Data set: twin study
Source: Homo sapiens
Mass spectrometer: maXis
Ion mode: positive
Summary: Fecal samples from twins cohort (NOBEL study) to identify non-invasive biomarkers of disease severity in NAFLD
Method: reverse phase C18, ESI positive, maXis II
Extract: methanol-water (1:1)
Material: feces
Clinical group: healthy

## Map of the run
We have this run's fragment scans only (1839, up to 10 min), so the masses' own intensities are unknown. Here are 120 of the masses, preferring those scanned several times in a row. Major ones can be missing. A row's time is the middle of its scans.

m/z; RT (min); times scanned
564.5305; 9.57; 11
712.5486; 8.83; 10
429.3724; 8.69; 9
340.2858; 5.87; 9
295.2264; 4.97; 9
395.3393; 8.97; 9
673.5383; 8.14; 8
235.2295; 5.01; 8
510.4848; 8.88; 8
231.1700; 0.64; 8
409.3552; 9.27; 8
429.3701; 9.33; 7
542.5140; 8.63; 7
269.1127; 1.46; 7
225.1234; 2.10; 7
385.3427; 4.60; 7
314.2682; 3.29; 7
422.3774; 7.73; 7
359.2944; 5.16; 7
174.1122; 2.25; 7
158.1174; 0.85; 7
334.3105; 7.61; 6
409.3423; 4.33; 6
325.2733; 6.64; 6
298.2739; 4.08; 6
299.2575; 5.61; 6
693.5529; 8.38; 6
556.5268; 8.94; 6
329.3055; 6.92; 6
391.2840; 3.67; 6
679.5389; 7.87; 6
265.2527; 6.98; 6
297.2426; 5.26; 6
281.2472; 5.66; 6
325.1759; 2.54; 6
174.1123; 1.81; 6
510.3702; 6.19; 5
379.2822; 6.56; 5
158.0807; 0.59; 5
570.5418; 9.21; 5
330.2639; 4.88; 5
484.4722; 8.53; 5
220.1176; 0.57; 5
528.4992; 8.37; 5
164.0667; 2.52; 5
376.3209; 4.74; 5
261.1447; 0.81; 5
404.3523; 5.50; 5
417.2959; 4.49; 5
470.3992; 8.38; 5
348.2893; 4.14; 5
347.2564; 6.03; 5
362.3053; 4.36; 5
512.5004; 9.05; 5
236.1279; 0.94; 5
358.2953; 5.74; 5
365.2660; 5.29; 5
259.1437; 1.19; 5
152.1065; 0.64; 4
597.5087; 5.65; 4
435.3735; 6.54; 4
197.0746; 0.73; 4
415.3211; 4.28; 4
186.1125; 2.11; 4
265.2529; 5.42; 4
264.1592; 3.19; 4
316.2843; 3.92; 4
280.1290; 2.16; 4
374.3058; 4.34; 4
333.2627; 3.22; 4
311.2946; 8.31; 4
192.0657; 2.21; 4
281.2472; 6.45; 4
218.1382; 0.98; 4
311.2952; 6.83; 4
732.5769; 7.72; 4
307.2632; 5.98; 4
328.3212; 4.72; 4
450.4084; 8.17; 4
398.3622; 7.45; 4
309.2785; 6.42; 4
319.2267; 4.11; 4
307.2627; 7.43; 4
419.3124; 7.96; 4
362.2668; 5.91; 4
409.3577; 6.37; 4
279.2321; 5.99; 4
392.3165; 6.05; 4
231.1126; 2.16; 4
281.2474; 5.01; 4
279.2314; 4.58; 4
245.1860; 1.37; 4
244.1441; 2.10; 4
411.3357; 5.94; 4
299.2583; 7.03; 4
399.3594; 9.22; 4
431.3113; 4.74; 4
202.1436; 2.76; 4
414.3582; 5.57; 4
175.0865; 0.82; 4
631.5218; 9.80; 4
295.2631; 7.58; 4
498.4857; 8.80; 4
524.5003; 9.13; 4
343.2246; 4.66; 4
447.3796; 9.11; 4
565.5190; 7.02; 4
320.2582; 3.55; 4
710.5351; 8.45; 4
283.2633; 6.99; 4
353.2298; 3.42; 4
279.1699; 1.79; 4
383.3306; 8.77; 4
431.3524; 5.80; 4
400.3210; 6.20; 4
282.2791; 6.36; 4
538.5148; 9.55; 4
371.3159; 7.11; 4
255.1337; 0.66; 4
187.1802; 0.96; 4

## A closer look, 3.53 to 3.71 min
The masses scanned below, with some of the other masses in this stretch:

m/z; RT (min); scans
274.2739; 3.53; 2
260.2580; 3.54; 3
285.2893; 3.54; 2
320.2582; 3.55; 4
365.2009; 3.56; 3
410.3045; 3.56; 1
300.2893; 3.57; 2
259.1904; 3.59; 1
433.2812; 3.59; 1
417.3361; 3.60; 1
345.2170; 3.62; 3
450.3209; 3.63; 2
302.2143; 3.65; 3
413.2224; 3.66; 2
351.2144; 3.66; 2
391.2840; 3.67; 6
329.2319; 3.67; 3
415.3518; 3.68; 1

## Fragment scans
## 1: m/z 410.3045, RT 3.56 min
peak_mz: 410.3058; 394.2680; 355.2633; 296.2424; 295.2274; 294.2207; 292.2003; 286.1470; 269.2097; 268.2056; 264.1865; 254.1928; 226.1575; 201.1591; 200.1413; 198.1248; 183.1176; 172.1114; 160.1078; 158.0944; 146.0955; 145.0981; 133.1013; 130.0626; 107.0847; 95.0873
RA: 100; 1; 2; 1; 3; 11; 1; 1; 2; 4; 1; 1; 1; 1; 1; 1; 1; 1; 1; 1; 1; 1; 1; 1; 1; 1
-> Fragments with one fitting formula: 146.0955 C10H12N+, 133.1013 C10H13+, 107.0847 C8H11+.

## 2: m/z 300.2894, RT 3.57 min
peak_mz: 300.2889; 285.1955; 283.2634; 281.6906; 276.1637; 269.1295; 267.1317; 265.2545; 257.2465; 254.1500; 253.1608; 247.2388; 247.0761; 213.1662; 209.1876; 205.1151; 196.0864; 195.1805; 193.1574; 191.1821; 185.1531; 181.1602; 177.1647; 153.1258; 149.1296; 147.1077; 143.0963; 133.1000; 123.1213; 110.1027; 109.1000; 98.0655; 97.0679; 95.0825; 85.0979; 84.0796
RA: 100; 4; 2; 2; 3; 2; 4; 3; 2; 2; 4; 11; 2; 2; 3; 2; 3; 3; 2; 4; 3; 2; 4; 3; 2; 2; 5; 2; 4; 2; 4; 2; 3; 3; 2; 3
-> The ion is C18H38NO2+.

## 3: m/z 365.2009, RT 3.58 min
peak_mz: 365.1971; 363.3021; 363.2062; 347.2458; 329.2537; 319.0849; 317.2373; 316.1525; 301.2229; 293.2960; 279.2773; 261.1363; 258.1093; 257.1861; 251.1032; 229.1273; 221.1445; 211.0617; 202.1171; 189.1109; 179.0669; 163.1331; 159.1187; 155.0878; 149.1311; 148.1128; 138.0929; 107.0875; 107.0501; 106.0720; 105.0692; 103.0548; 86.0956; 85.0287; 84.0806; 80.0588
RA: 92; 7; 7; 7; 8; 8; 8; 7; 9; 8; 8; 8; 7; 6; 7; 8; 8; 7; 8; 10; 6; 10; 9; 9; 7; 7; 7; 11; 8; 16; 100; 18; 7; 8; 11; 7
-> Fragments with one fitting formula: 163.1331 C8H19O3+, 148.1128 C10H14N+, 105.0692 C8H9+, 103.0548 C8H7+, 86.0956 C5H12N+, 85.0287 C4H5O2+, 84.0806 C5H10N+.

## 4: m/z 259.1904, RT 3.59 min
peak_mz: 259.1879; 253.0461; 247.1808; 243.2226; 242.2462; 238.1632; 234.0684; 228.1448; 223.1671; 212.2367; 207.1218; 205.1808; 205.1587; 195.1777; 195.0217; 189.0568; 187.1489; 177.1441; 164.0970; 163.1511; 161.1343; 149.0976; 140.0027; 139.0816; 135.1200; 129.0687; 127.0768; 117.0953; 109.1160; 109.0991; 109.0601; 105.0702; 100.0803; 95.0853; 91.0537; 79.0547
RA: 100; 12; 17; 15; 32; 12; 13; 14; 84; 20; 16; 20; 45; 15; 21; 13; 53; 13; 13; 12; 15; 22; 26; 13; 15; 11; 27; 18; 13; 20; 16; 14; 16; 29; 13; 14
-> Best ion formula, uncertain: C14H27O4+. Some main peaks are unassigned, so the spectrum may be mixed.

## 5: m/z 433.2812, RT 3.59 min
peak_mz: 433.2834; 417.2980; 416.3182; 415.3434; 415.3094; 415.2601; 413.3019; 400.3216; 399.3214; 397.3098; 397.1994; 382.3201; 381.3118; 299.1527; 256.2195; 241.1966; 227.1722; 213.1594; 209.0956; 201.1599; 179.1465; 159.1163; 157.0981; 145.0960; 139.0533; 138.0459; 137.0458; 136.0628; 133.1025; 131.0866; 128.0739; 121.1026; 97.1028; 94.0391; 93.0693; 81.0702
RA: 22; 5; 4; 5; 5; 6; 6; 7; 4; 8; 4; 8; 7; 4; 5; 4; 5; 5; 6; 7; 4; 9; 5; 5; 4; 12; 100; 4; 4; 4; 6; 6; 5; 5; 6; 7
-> Fragments with one fitting formula: 159.1163 C12H15+, 145.0960 C6H13N2O2+, 94.0391 C4H4N3+, 93.0693 C7H9+, 81.0702 C6H9+.

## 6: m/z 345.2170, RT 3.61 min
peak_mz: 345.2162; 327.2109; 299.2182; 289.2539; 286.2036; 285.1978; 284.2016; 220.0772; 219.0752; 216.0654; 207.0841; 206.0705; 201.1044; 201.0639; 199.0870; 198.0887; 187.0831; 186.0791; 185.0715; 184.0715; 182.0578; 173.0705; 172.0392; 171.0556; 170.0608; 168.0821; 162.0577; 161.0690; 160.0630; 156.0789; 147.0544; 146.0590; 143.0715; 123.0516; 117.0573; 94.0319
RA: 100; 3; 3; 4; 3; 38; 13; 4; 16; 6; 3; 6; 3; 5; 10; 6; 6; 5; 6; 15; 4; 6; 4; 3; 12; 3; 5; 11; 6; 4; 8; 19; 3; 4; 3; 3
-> Unassigned.

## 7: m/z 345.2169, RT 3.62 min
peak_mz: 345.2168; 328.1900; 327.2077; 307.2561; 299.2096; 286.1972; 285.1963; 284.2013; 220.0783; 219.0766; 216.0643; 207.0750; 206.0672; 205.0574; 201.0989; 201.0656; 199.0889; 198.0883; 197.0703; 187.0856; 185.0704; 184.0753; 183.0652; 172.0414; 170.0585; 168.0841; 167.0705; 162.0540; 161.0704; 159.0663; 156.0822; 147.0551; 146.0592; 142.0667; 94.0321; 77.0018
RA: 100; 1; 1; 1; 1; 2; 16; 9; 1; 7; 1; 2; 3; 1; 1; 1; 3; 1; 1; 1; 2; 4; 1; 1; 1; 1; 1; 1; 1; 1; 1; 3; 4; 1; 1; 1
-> Likely formula C20H28N2O3 ([M+H]+, ion C20H29N2O3+). Estimated probability 0.83.
Fragment ions: 146.0592 C9H8NO+; 147.0551 C8H7N2O+; 161.0704 C9H9N2O+; 162.0540 C9H8NO2+; 167.0705 C9H11O3+; 170.0585 C11H8NO+; 184.0753 C12H10NO+; 185.0704 C11H9N2O+; 187.0856 C11H11N2O+; 201.0656 C11H9N2O2+; 206.0672 C10H10N2O3+•; 207.0750 C10H11N2O3+; 216.0643 C12H10NO3+; 219.0766 C11H11N2O3+; 284.2013 C19H26NO+ (CH3NO2 lost); 285.1963 C18H25N2O+ (C2H4O2 lost); 299.2096 C19H27N2O+ (CH2O2 lost); 327.2077 C20H27N2O2+ (H2O lost); 328.1900 C20H26NO3+ (NH3 lost); 345.2168 precursor

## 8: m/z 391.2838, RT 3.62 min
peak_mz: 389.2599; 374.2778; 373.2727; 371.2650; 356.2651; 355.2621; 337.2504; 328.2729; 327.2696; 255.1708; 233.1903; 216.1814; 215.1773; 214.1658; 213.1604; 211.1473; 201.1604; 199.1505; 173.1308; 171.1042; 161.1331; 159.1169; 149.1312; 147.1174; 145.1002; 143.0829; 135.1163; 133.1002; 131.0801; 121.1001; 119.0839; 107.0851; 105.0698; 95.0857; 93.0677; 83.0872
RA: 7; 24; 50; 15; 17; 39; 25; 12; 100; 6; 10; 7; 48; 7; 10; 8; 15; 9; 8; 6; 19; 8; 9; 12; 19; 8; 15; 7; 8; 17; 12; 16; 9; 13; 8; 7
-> Tentatively 12-Ketolithocholic acid, CC(CCC(=O)O)C1CCC2C3CCC4CC(O)CCC4(C)C3CC(=O)C12C or a related isomer (C24H38O4, [M+H]+). Estimated probability 0.52. Class: Steroids and steroid derivatives.
Chance of each structure for C24H38O4 [M+H]+: 12-Ketolithocholic acid, CC(CCC(=O)O)C1CCC2C3CCC4CC(O)CCC4(C)C3CC(=O)C12C, p=0.24; 3beta-Hydroxy-11-oxo-5beta-cholan-24-oic Acid, CC(CCC(=O)O)C1CCC2C3CCC4CC(O)CCC4(C)C3C(=O)CC12C, p=0.08; 3a,7k-chenodeoxy-cholic-acid, CC(CCC(=O)O)C1CCC2C3C(=O)CC4CC(O)CCC4(C)C3CCC12C, p=0.05; none of these, p=0.63
Fragment ions: 95.0857 C7H11+; 105.0698 C8H9+; 107.0851 C8H11+; 121.1001 C9H13+; 133.1002 C10H13+; 135.1163 C10H15+; 145.1002 C11H13+; 147.1174 C11H15+; 149.1312 C11H17+; 159.1169 C12H15+; 161.1331 C12H17+; 211.1473 C16H19+; 233.1903 C16H25O+; 327.2696 C23H35O+ (CH2O2 + H2O lost); 337.2504 C24H33O+ (3 H2O lost); 355.2621 C24H35O2+ (2 H2O lost); 373.2727 C24H37O3+ (H2O lost)

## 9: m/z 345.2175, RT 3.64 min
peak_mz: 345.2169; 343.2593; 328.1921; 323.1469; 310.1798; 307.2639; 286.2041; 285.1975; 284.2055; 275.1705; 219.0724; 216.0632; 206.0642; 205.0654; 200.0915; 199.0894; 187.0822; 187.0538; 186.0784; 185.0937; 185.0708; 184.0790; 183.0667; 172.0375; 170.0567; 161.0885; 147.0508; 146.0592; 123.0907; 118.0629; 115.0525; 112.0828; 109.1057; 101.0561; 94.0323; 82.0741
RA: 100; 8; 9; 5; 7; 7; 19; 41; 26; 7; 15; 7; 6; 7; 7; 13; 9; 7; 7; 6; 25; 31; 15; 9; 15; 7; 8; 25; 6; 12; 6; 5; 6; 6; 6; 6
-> Best ion formula, uncertain: C20H29N2O3+.

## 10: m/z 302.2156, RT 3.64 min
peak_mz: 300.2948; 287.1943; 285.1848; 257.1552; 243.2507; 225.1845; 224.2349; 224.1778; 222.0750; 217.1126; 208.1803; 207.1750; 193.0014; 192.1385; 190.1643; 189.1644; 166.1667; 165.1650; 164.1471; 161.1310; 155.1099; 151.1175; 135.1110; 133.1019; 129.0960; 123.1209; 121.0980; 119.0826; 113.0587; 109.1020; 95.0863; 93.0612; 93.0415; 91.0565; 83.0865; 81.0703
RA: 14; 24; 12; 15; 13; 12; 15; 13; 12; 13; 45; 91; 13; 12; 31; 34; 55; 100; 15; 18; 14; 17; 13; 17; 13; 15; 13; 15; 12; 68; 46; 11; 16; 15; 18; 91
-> The ion is C16H32NO2S+. A better scan would help confirm this.

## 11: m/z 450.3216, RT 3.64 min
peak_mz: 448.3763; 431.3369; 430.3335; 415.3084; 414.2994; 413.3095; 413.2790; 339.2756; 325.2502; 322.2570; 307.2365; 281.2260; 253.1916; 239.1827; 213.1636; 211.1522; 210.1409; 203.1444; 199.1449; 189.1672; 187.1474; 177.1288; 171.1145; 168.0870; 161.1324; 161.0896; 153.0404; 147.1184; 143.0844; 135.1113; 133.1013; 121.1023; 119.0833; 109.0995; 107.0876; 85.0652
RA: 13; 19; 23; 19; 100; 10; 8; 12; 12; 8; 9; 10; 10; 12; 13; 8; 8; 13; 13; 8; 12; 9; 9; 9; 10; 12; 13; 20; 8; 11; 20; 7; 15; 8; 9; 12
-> The ion is C26H44NO5+. Estimated probability 0.99. Class: Steroids and steroid derivatives.
Chance of each structure for C26H43NO5 [M+H]+: glycodeoxycholic acid, CC(CCC(=O)NCC(=O)O)C1CCC2C3CCC4CC(O)CCC4(C)C3CC(O)C12C, p=0.26; none of these, p=0.74
Fragment ions: 85.0652 C5H9O+; 133.1013 C10H13+; 143.0844 C11H11+; 161.1324 C12H17+; 168.0870 C5H14NO5+; 187.1474 C14H19+; 213.1636 C16H21+; 322.2570 C16H36NO5+; 325.2502 C23H33O+; 414.2994 C26H40NO3+ (2 H2O lost); 415.3084 C26H41NO3+•

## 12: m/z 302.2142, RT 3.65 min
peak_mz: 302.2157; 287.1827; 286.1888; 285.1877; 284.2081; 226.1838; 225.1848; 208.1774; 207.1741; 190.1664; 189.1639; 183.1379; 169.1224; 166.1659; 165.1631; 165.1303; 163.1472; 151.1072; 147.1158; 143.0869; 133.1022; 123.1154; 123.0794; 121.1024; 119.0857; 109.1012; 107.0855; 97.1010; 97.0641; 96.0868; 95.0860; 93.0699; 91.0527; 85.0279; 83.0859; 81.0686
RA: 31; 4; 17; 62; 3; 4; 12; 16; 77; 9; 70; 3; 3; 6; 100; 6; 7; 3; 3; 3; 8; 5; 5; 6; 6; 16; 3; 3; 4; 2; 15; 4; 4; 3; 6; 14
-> The ion is C16H32NO2S+. Estimated probability 0.97. Class: Fatty Acyls.
Fragment ions: 81.0686 C6H9+; 83.0859 C6H11+; 93.0699 C7H9+; 95.0860 C7H11+; 109.1012 C8H13+; 119.0857 C9H11+; 123.0794 C8H11O+; 123.1154 C9H15+; 163.1472 C12H19+; 165.1631 C12H21+; 189.1639 C14H21+; 207.1741 C14H23O+; 225.1848 C14H25O2+ (C2H7NS lost); 285.1877 C16H29O2S+ (NH3 lost); 302.2157 precursor

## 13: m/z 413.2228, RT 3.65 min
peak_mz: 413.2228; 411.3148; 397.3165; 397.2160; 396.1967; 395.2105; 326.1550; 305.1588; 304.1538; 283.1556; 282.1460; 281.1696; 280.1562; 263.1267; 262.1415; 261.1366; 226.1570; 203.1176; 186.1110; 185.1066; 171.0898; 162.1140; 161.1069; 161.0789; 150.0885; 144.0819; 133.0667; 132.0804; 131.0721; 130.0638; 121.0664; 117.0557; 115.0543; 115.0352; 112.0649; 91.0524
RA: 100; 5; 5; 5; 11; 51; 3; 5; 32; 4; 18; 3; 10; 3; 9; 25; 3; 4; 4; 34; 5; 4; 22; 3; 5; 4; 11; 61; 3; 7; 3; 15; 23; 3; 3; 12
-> Best ion formula, uncertain: C27H29N2O2+. Estimated probability 0.55.
Chance of each structure for C27H28N2O2 [M+H]+: LHF-535, CC(C)Oc1ccc(-n2cnc3cc(C=Cc4ccc(C(C)(C)O)cc4)ccc32)cc1, p=0.14; none of these, p=0.86
Fragment ions: 115.0543 C9H7+; 130.0638 C9H8N+; 132.0804 C9H10N+; 161.1069 C10H13N2+; 185.1066 C12H13N2+; 203.1176 C12H15N2O+; 226.1570 C16H20N+; 261.1366 C18H17N2+; 280.1562 C18H20N2O+•; 326.1550 C23H20NO+ (C4H9NO lost); 395.2105 C27H27N2O+ (H2O lost); 396.1967 C27H26NO2+ (NH3 lost); 413.2228 precursor

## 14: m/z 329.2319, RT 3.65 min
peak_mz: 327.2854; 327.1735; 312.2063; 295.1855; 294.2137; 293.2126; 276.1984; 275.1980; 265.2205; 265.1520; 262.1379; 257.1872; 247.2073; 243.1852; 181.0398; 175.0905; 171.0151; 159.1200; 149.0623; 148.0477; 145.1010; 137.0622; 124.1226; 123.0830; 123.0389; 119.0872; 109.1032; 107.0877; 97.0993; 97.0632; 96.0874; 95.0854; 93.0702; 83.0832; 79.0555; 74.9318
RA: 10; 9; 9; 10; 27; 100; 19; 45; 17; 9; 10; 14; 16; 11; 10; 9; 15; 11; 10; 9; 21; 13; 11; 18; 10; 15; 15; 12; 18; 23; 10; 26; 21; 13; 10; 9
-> The ion is C18H33O5+. A better scan would help confirm this. Some main peaks are unassigned, so the spectrum may be mixed.

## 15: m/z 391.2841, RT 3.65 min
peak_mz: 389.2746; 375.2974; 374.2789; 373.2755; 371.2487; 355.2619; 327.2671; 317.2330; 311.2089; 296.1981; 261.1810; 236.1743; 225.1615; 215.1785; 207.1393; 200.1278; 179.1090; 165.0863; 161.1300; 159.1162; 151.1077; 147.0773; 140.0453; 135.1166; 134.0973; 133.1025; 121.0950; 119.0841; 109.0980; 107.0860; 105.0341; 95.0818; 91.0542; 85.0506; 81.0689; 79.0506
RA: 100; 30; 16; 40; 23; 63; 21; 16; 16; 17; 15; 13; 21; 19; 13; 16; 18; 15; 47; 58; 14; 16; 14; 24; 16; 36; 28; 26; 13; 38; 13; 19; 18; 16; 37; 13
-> The ion is C24H39O4+.

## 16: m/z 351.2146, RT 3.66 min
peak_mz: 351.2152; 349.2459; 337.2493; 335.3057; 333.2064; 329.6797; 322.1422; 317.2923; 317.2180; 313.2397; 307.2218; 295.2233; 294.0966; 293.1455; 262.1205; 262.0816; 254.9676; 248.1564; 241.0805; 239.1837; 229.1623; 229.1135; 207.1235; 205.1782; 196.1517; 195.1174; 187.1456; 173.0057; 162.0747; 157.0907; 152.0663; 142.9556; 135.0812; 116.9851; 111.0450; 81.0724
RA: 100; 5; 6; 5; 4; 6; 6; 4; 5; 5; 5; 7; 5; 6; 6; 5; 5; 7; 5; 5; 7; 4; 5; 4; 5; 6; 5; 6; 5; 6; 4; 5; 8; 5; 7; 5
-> Best ion formula, uncertain: C18H32NaO5+. Another ion of the same compound would help confirm this.

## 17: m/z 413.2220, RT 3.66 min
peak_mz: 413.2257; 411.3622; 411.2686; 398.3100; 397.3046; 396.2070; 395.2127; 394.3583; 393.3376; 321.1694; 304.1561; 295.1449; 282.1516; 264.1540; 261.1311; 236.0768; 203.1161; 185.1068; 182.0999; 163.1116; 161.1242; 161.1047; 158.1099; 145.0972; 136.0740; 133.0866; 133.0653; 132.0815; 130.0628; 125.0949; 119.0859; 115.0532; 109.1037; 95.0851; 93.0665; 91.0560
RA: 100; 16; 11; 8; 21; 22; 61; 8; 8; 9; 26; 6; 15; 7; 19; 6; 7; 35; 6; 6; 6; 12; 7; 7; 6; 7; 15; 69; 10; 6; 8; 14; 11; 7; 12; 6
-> Ranked ion formulas (unconfirmed): C19H33N4O4S+, score 0.13. Mass differences fit H2O to 395.2127. Fragments with one fitting formula: 132.0815 C9H10N+, 119.0859 C9H11+, 95.0851 C7H11+.

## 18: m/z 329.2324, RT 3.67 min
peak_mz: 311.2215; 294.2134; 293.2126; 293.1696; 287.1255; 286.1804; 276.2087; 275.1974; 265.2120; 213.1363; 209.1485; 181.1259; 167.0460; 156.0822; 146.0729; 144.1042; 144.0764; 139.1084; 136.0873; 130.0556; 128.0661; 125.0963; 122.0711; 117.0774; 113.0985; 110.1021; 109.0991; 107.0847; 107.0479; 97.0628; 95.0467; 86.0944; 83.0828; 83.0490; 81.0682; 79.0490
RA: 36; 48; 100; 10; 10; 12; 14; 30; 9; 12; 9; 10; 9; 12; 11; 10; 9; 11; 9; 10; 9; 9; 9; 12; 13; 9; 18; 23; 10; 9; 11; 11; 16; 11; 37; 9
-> The ion is C18H33O5+. Some main peaks are unassigned, so the spectrum may be mixed.

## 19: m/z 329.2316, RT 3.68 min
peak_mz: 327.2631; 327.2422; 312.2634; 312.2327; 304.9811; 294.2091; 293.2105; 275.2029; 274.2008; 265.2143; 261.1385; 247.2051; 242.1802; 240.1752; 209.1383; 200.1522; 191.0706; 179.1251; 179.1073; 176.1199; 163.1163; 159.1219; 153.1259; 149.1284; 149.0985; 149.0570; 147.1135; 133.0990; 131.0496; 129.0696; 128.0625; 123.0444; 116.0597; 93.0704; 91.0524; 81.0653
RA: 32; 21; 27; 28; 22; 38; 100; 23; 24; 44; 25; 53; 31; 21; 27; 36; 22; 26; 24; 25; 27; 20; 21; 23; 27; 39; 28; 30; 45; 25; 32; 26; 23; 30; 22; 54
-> Best ion formula, uncertain: C18H33O5+. Some main peaks are unassigned, so the spectrum may be mixed.

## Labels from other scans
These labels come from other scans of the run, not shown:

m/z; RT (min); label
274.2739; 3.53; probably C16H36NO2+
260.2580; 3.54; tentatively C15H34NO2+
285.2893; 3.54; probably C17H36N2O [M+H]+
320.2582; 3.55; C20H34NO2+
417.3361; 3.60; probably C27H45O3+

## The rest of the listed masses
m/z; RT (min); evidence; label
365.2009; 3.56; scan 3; unknown
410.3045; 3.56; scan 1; unknown
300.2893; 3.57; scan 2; probably C18H38NO2+
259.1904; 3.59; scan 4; tentatively C14H27O4+ (the spectrum may be mixed)
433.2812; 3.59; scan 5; unknown
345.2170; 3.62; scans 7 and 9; probably C20H28N2O3 [M+H]+
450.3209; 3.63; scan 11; C26H44NO5+
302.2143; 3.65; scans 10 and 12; probably C16H32NO2S+
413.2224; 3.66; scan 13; tentatively C27H29N2O2+
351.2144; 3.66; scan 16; tentatively C18H32NaO5+
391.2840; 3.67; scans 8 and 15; tentatively 12-Ketolithocholic acid or an isomer, C24H38O4 [M+H]+
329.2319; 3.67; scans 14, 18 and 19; probably C18H33O5+ (the spectrum may be mixed)
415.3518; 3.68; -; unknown